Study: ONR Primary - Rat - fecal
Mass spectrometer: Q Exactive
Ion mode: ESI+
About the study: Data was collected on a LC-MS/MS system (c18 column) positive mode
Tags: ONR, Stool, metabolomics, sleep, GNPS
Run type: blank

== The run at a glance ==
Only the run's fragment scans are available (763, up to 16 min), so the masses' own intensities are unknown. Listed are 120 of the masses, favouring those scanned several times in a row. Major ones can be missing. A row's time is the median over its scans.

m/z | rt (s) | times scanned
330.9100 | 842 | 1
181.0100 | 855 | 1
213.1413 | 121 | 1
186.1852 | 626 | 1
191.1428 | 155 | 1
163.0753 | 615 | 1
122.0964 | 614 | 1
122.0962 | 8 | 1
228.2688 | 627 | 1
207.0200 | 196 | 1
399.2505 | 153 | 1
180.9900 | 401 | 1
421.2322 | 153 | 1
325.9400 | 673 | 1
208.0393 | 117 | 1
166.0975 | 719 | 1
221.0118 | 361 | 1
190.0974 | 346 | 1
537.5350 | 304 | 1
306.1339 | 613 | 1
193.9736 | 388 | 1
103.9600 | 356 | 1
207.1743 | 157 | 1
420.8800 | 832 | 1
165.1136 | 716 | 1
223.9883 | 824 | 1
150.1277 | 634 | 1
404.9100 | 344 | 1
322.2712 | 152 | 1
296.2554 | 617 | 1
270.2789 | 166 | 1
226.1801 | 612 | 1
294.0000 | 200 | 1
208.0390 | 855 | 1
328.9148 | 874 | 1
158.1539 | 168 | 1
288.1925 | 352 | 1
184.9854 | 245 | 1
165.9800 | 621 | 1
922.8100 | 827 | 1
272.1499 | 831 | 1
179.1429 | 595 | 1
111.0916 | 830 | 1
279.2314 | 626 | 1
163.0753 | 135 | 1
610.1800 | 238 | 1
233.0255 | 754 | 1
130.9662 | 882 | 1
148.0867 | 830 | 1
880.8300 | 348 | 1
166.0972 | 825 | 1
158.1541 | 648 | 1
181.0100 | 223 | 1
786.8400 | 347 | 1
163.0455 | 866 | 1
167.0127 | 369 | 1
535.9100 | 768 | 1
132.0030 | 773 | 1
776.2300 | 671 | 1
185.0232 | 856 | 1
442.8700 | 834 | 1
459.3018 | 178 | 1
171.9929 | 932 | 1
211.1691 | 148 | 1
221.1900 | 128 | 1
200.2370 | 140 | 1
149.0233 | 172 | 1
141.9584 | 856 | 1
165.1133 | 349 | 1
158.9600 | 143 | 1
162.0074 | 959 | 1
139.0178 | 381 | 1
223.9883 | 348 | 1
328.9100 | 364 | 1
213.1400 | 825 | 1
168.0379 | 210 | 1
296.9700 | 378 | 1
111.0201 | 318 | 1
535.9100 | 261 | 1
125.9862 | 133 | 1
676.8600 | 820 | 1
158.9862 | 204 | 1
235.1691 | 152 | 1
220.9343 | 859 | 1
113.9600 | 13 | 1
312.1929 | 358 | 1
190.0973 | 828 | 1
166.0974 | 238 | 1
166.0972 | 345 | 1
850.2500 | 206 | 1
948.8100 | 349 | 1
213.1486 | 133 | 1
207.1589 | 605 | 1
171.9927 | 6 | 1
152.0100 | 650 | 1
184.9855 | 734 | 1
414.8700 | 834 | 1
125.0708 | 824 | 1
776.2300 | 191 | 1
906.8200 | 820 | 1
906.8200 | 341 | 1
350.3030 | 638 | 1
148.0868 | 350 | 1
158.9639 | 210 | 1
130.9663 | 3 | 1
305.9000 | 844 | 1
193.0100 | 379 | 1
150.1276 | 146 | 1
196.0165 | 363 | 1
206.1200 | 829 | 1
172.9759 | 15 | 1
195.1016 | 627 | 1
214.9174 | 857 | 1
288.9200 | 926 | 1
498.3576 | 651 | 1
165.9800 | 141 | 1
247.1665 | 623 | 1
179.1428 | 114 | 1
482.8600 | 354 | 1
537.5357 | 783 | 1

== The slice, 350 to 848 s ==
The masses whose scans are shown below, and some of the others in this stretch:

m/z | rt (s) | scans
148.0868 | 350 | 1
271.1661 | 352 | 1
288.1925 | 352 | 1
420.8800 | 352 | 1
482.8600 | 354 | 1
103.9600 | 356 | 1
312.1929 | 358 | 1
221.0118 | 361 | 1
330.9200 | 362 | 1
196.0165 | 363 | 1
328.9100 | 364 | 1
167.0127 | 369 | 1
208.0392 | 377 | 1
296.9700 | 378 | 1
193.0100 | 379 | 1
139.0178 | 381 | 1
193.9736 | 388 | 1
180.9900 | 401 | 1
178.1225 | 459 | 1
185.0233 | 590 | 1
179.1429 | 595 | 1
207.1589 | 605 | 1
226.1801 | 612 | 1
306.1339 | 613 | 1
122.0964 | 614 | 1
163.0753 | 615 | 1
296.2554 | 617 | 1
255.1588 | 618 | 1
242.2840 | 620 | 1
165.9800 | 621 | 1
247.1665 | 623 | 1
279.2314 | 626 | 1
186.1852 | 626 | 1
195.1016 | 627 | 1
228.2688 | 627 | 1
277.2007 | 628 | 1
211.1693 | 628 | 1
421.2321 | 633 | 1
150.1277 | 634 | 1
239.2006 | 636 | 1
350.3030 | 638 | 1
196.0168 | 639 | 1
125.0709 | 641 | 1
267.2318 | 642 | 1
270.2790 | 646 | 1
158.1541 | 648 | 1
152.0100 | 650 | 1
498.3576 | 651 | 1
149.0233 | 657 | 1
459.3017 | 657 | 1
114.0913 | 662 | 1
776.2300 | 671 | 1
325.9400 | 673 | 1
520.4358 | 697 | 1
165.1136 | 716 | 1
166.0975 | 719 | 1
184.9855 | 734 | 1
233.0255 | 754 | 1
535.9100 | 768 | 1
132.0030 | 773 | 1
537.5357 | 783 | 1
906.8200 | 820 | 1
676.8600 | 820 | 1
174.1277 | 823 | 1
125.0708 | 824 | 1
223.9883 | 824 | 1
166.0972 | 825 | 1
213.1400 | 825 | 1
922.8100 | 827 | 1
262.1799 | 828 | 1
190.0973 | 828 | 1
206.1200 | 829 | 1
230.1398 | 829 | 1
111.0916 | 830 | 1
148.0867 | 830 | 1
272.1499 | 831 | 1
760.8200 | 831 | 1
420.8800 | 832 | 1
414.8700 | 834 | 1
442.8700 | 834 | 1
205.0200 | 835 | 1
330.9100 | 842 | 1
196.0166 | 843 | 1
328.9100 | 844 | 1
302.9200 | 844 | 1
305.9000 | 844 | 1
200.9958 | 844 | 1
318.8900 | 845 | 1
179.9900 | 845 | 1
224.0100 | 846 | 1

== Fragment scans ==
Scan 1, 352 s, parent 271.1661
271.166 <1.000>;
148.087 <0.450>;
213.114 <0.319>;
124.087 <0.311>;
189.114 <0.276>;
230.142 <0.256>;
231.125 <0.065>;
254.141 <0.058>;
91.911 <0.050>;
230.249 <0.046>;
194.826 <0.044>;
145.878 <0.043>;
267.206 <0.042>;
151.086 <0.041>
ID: Ion formula C14H19N6+; adduct and structure open. Another ion of the same compound would help confirm this.
Peak formulas, by exact mass:
271.166 precursor
254.141 C14H16N5+
213.114 C12H13N4+
189.114 C10H13N4+
148.087 C8H10N3+
124.087 C6H10N3+

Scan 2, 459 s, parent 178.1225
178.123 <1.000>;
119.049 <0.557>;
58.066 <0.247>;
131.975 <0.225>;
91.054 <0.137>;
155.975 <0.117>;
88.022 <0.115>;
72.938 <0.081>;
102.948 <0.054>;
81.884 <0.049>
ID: Ion formula C11H16NO+; adduct and structure open.
Structure candidates for C11H16NO [M]+, most likely first:
trimethyl(phenacyl)azanium, C[N+](C)(C)CC(=O)c1ccccc1 0.23
(3-formylphenyl)methyl-trimethylazanium, C[N+](C)(C)Cc1cccc(C=O)c1 0.18
(2-formylphenyl)methyl-trimethylazanium, C[N+](C)(C)Cc1ccccc1C=O 0.17
(4-formylphenyl)methyl-trimethylazanium, C[N+](C)(C)Cc1ccc(C=O)cc1 0.04
something else 0.38
Peak formulas, by exact mass:
178.123 precursor
119.049 C8H7O+
91.054 C7H7+
58.066 C3H8N+

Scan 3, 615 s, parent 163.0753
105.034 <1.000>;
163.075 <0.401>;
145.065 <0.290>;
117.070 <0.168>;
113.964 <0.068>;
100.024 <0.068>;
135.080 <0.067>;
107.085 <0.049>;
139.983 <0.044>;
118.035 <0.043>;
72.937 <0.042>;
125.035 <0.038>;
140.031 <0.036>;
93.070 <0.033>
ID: Ion formula C10H11O2+; adduct and structure open.
Peak formulas, by exact mass:
163.075 precursor
145.065 C10H9O+
135.080 C9H11O+
117.070 C9H9+
107.085 C8H11+
105.034 C7H5O+

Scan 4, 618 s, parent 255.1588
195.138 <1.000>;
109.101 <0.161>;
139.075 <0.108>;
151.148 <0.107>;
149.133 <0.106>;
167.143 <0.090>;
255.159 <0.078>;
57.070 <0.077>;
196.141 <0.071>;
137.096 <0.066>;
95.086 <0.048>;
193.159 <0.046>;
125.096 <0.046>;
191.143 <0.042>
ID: Ion formula C14H23O4+; adduct and structure open.
Peak formulas, by exact mass:
255.159 precursor
195.138 C12H19O2+
193.159 C13H21O+
191.143 C13H19O+
167.143 C11H19O+
151.148 C11H19+
149.133 C11H17+
139.075 C8H11O2+
137.096 C9H13O+
125.096 C8H13O+
109.101 C8H13+
95.086 C7H11+
57.070 C4H9+

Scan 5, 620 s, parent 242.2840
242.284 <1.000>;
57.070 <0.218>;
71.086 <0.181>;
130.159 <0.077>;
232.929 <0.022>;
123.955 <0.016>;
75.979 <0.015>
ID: Ion formula C16H36N+; adduct and structure open.
Peak formulas, by exact mass:
242.284 precursor
130.159 C8H20N+
71.086 C5H11+
57.070 C4H9+

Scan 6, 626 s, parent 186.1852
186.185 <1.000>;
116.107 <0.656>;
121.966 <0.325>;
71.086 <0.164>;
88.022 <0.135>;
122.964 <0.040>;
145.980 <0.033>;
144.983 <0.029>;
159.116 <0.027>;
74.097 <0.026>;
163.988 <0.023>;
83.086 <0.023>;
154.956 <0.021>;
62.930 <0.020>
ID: C11H24NO+; most likely C11H23NO as [M+H]+. No structure assigned.
Structure candidates for C11H23NO [M+H]+, most likely first:
CCC(C)CNC(=O)C(C)C(C)C (in silico) 0.10
N-[(2S)-2-methylbutyl]hexanamide, CCCCCC(=O)NCC(C)CC 0.06
3-methyl-N-(2-methylbutyl)pentanamide, CCC(C)CNC(=O)CC(C)CC 0.06
N-pentylhexanamide, CCCCCNC(=O)CCCCC 0.04
something else 0.74
Peak formulas, by exact mass:
186.185 precursor
116.107 C6H14NO+
71.086 C5H11+

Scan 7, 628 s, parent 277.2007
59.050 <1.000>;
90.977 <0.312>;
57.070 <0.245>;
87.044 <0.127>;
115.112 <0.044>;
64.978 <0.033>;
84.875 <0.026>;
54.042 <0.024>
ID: C14H29O5+; most likely C14H28O5 as [M+H]+. No structure assigned.
Peak formulas, by exact mass:
115.112 C7H15O+
87.044 C4H7O2+
59.050 C3H7O+
57.070 C4H9+

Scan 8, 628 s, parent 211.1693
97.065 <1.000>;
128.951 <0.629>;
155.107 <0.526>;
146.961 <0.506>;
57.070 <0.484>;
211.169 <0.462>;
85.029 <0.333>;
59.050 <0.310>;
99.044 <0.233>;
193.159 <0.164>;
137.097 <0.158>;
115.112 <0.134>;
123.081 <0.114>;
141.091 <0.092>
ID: C13H23O2+; most likely C13H22O2 as [M+H]+. No structure assigned.
Peak formulas, by exact mass:
211.169 precursor
193.159 C13H21O+
155.107 C9H15O2+
141.091 C8H13O2+
137.097 C9H13O+
123.081 C8H11O+
115.112 C7H15O+
99.044 C5H7O2+
97.065 C6H9O+
85.029 C4H5O2+
59.050 C3H7O+
57.070 C4H9+

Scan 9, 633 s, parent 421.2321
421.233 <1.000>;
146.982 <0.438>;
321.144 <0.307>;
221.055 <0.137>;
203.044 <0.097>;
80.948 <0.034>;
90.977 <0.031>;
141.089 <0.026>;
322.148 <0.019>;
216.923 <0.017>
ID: C18H39NaO7P+; most likely C18H39O7P as [M+Na]+. No structure assigned.
Peak formulas, by exact mass:
421.233 precursor
321.144 C12H27NaO6P+
221.055 C6H15NaO5P+
203.044 C6H13NaO4P+
146.982 C2H5NaO4P+
141.089 C6H14NaO2+

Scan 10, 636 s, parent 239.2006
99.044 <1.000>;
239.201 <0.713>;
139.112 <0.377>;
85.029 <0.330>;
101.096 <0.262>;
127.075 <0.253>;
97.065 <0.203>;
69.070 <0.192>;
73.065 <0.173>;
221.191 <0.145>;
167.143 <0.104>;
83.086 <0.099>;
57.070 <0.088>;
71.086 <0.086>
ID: Ion formula C15H27O2+; adduct and structure open.
Peak formulas, by exact mass:
239.201 precursor
221.191 C15H25O+
167.143 C11H19O+
139.112 C9H15O+
127.075 C7H11O2+
101.096 C6H13O+
99.044 C5H7O2+
97.065 C6H9O+
85.029 C4H5O2+
83.086 C6H11+
73.065 C4H9O+
71.086 C5H11+
69.070 C5H9+
57.070 C4H9+

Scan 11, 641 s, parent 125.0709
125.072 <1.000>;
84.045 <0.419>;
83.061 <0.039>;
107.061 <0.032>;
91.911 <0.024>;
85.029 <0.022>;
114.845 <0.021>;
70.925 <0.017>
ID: Ion formula C6H9N2O+; adduct and structure open.
Peak formulas, by exact mass:
125.072 precursor
107.061 C6H7N2+
84.045 C4H6NO+
83.061 C4H7N2+

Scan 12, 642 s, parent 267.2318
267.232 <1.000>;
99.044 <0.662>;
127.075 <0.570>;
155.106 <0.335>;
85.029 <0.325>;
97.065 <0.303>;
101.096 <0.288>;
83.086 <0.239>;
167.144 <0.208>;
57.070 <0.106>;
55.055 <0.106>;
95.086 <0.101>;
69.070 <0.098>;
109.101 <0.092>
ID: Ion formula C17H31O2+; adduct and structure open.
Peak formulas, by exact mass:
267.232 precursor
167.144 C11H19O+
155.106 C9H15O2+
127.075 C7H11O2+
109.101 C8H13+
101.096 C6H13O+
99.044 C5H7O2+
97.065 C6H9O+
95.086 C7H11+
85.029 C4H5O2+
83.086 C6H11+
69.070 C5H9+
57.070 C4H9+
55.055 C4H7+

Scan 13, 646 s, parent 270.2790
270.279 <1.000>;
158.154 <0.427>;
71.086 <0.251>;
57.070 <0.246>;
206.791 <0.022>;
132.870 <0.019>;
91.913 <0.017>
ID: C17H36NO+; most likely C17H35NO as [M+H]+. No structure assigned.
Structure candidates for C17H35NO [M+H]+, most likely first:
N,N-bis(2-ethylhexyl)formamide, CCCCC(CC)CN(C=O)CC(CC)CCCC 0.15
N,N-dioctylformamide, CCCCCCCCN(C=O)CCCCCCCC 0.06
N-octylnonanamide, CCCCCCCCNC(=O)CCCCCCCC 0.04
something else 0.75
Peak formulas, by exact mass:
270.279 precursor
158.154 C9H20NO+
71.086 C5H11+
57.070 C4H9+

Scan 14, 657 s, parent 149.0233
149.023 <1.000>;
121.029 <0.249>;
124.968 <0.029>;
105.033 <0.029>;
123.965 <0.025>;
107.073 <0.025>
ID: Ion formula C8H5O3+; adduct and structure open.
Peak formulas, by exact mass:
149.023 precursor
121.029 C7H5O2+
105.033 C7H5O+

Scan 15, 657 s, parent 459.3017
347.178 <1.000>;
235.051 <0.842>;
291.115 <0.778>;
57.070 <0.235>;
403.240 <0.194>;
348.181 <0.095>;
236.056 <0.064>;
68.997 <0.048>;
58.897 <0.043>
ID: C28H44O3P+; most likely C28H43O3P as [M+H]+. No structure assigned.
Structure candidates for C28H43O3P [M+H]+, most likely first:
bis(2,4-ditert-butylphenyl) hydrogen phosphite, CC(C)(C)c1ccc(OP(O)Oc2ccc(C(C)(C)C)cc2C(C)(C)C)c(C(C)(C)C)c1 0.31
bis(3,5-ditert-butylphenyl) hydrogen phosphite, CC(C)(C)c1cc(OP(O)Oc2cc(C(C)(C)C)cc(C(C)(C)C)c2)cc(C(C)(C)C)c1 0.03
bis(3,4-ditert-butylphenyl) hydrogen phosphite, CC(C)(C)c1ccc(OP(O)Oc2ccc(C(C)(C)C)c(C(C)(C)C)c2)cc1C(C)(C)C 0.03
something else 0.63
Peak formulas, by exact mass:
403.240 C24H36O3P+
347.178 C20H28O3P+
291.115 C16H20O3P+
235.051 C12H12O3P+
57.070 C4H9+

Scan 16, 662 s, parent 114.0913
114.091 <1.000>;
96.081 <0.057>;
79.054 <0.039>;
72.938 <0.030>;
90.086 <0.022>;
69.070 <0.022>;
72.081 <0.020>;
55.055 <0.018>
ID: C6H12NO+; most likely C6H11NO as [M+H]+. No structure assigned.
Structure candidates, most likely first:
Caprolactam, OC1=NCCCCC1 as [M+H]+ 0.47
Aminocaproic acid, NCCCCCC(=O)O as [M+H-H2O]+ 0.05
Cyclohexanone oxime, ON=C1CCCCC1 as [M+H]+ 0.04
something else 0.44
Peak formulas, by exact mass:
114.091 precursor
96.081 C6H10N+
79.054 C6H7+
72.081 C4H10N+
69.070 C5H9+
55.055 C4H7+

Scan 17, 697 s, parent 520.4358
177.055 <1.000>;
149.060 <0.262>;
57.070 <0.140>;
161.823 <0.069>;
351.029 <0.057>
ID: C32H58NO4+; most likely C32H54O4 as [M+NH4]+. No structure assigned.
Peak formulas, by exact mass:
177.055 C10H9O3+
149.060 C9H9O2+
57.070 C4H9+

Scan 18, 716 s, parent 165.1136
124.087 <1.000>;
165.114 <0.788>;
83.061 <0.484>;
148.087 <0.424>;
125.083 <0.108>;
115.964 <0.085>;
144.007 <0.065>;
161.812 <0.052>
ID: Ion formula C8H13N4+; adduct and structure open.
Peak formulas, by exact mass:
165.114 precursor
148.087 C8H10N3+
125.083 C5H9N4+
124.087 C6H10N3+
83.061 C4H7N2+

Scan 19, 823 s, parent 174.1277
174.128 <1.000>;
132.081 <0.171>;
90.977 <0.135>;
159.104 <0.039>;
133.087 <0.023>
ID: C12H16N+; most likely C12H15N as [M+H]+. No structure assigned.
Structure candidates, most likely first:
Pentedrone, CCCC(NC)C(=O)c1ccccc1 as [M+H-H2O]+ 0.09
6-prop-2-enyl-1,2,3,4-tetrahydroquinoline, C=CCc1ccc2c(c1)CCCN2 as [M+H]+ 0.03
something else 0.88
Peak formulas, by exact mass:
174.128 precursor
159.104 C11H13N+•
132.081 C9H10N+

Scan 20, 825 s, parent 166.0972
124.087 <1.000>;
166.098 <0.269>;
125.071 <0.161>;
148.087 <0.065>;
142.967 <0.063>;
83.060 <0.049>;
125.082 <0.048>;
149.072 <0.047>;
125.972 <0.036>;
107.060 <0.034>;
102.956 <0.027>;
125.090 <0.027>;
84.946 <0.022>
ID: C8H12N3O+; most likely C8H11N3O as [M+H]+. No structure assigned.
Structure candidates for C8H11N3O [M+H]+, most likely first:
N-(2,5-dimethylpyrimidin-4-yl)acetamide, CC(=O)Nc1nc(C)ncc1C (in silico) 0.09
CC(=O)Nc1cnc(C)nc1C (in silico) 0.04
CC(=O)Nc1nc(C)cnc1C (in silico) 0.04
something else 0.83
Peak formulas, by exact mass:
166.098 precursor
149.072 C8H9N2O+
148.087 C8H10N3+
125.071 C6H9N2O+
124.087 C6H10N3+
83.060 C4H7N2+

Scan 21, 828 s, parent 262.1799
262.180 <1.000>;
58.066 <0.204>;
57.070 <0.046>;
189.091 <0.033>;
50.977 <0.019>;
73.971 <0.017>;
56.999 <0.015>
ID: Ion formula C16H24NO2+; adduct and structure open.
Peak formulas, by exact mass:
262.180 precursor
189.091 C12H13O2+
58.066 C3H8N+
57.070 C4H9+

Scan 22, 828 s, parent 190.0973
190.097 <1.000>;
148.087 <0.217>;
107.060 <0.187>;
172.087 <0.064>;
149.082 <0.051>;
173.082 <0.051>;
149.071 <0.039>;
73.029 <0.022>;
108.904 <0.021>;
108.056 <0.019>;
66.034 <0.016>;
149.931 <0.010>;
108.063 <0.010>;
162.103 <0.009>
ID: Ion formula C10H12N3O+; adduct and structure open.
Peak formulas, by exact mass:
190.097 precursor
172.087 C10H10N3+
149.071 C8H9N2O+
148.087 C8H10N3+
108.056 C5H6N3+
107.060 C6H7N2+
66.034 C4H4N+

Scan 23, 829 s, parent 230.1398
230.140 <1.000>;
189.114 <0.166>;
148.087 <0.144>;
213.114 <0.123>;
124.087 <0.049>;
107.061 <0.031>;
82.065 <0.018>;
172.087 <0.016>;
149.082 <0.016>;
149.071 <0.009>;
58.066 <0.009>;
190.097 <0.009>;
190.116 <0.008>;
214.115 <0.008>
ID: Ion formula C12H16N5+; adduct and structure open.
Peak formulas, by exact mass:
230.140 precursor
213.114 C12H13N4+
189.114 C10H13N4+
172.087 C10H10N3+
149.082 C7H9N4+
148.087 C8H10N3+
124.087 C6H10N3+
107.061 C6H7N2+
82.065 C5H8N+
58.066 C3H8N+

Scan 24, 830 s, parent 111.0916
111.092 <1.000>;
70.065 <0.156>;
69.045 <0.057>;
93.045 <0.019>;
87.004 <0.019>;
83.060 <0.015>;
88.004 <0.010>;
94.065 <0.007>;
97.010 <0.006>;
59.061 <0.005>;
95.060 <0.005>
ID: Ion formula C6H11N2+; adduct and structure open.
Peak formulas, by exact mass:
111.092 precursor
94.065 C6H8N+
83.060 C4H7N2+
70.065 C4H8N+
69.045 C3H5N2+

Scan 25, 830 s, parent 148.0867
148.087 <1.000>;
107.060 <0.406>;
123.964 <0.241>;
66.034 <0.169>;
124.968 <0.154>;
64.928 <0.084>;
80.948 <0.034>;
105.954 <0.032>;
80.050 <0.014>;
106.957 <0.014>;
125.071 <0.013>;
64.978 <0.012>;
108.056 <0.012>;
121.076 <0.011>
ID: Ion formula C8H10N3+; adduct and structure open. May be an in-source fragment.
Peak formulas, by exact mass:
148.087 precursor
107.060 C6H7N2+
66.034 C4H4N+

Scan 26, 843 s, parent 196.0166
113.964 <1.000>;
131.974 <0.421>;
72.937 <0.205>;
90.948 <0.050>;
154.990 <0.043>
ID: Reads as inorganic or metal-containing ion.

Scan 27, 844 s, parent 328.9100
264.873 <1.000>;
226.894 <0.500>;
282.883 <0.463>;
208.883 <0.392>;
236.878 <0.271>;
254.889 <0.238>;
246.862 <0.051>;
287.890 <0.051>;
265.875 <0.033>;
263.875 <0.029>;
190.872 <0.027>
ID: Reads as inorganic or metal-containing ion.

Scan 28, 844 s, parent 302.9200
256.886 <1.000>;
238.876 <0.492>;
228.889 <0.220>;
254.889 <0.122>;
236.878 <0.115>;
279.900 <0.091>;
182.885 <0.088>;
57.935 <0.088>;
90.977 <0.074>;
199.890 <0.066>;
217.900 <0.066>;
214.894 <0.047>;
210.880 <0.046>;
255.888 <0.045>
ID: Reads as inorganic or metal-containing ion.

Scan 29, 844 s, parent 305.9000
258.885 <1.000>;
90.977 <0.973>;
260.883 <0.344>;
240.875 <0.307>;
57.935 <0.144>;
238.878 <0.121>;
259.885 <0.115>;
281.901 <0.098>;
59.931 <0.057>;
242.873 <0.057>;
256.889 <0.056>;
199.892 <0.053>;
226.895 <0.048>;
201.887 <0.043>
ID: Reads as inorganic or metal-containing ion.

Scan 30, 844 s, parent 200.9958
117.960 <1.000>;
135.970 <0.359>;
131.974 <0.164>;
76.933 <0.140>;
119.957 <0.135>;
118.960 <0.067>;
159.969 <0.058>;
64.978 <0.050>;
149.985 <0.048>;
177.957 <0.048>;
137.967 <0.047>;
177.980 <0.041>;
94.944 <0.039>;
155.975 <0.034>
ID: Reads as inorganic or metal-containing ion.

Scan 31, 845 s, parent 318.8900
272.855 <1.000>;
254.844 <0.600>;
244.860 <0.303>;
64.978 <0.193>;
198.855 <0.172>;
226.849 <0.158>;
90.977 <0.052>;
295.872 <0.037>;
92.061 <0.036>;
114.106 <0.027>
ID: Reads as inorganic or metal-containing ion.

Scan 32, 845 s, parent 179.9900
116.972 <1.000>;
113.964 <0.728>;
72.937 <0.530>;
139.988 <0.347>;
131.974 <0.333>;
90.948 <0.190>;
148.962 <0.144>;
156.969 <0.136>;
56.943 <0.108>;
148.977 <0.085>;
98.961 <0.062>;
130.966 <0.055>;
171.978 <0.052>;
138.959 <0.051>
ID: Reads as inorganic or metal-containing ion.

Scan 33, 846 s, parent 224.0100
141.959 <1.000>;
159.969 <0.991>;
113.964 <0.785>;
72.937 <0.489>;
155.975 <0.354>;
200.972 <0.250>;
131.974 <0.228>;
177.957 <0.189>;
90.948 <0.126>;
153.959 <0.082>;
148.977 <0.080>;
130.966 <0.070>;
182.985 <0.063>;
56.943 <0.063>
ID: Reads as inorganic or metal-containing ion.

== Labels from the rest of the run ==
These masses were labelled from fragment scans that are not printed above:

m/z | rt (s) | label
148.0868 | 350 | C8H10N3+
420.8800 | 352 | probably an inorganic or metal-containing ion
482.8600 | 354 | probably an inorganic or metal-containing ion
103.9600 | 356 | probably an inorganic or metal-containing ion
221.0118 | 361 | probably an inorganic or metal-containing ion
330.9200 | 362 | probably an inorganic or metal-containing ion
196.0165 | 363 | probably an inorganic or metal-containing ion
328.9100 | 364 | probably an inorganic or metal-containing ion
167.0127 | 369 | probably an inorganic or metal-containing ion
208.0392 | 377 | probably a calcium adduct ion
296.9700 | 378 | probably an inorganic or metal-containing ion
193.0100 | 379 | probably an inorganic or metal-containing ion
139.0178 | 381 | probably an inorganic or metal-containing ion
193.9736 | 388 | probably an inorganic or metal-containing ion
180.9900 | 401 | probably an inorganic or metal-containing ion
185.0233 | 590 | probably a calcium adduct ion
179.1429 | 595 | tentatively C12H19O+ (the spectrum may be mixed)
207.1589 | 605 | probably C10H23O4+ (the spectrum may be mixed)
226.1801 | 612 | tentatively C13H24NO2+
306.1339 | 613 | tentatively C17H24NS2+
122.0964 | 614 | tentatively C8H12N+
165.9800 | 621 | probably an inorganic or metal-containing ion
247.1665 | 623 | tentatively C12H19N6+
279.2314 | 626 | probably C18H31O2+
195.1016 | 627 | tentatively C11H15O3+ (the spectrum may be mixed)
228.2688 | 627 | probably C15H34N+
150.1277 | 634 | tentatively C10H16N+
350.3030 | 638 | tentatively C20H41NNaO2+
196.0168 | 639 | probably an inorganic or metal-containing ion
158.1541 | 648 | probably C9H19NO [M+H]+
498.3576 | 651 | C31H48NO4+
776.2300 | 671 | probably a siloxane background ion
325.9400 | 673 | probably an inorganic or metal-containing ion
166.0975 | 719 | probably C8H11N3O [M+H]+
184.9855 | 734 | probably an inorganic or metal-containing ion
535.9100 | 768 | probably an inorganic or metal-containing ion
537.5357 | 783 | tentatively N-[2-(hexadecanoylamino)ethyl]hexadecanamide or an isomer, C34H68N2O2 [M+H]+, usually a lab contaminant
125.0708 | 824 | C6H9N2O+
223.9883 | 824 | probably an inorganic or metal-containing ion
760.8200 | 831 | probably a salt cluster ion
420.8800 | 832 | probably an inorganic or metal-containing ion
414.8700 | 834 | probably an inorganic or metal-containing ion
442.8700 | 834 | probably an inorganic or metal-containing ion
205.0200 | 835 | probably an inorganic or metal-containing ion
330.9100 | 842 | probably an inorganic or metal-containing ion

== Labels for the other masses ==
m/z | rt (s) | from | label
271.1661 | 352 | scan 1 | probably C14H19N6+
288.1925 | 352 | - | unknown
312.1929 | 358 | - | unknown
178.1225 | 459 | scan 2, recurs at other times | C11H16NO+ (perhaps background, or a peak's tail)
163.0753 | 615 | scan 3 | C10H11O2+
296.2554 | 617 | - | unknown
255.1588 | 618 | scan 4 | C14H23O4+
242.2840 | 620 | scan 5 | C16H36N+
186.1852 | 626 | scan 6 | probably C11H23NO [M+H]+
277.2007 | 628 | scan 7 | probably C14H28O5 [M+H]+
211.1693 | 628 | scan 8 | probably C13H22O2 [M+H]+
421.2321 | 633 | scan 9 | probably C18H39O7P [M+Na]+
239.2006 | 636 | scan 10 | C15H27O2+
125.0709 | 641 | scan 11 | C6H9N2O+
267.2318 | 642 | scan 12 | C17H31O2+
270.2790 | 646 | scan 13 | probably C17H35NO [M+H]+
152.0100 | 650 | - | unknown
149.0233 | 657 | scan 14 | C8H5O3+
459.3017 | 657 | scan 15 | probably C28H43O3P [M+H]+
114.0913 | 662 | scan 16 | probably C6H11NO [M+H]+
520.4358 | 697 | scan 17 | probably C32H54O4 [M+NH4]+
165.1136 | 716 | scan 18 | C8H13N4+
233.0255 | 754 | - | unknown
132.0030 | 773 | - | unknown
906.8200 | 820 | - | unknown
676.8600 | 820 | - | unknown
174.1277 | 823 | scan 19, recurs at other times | probably C12H15N [M+H]+ (perhaps background, or a peak's tail)
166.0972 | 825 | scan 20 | probably C8H11N3O [M+H]+
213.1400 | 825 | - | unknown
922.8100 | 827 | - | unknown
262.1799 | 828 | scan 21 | C16H24NO2+
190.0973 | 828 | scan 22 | C10H12N3O+
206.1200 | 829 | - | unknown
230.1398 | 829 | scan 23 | C12H16N5+
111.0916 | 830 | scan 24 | C6H11N2+
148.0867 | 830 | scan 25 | C8H10N3+
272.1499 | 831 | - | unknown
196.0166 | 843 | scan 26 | probably an inorganic or metal-containing ion
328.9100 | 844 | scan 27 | probably an inorganic or metal-containing ion
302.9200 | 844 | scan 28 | probably an inorganic or metal-containing ion
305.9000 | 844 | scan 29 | probably an inorganic or metal-containing ion
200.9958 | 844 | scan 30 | probably an inorganic or metal-containing ion
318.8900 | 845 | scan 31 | probably an inorganic or metal-containing ion
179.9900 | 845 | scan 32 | probably an inorganic or metal-containing ion
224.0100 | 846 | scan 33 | probably an inorganic or metal-containing ion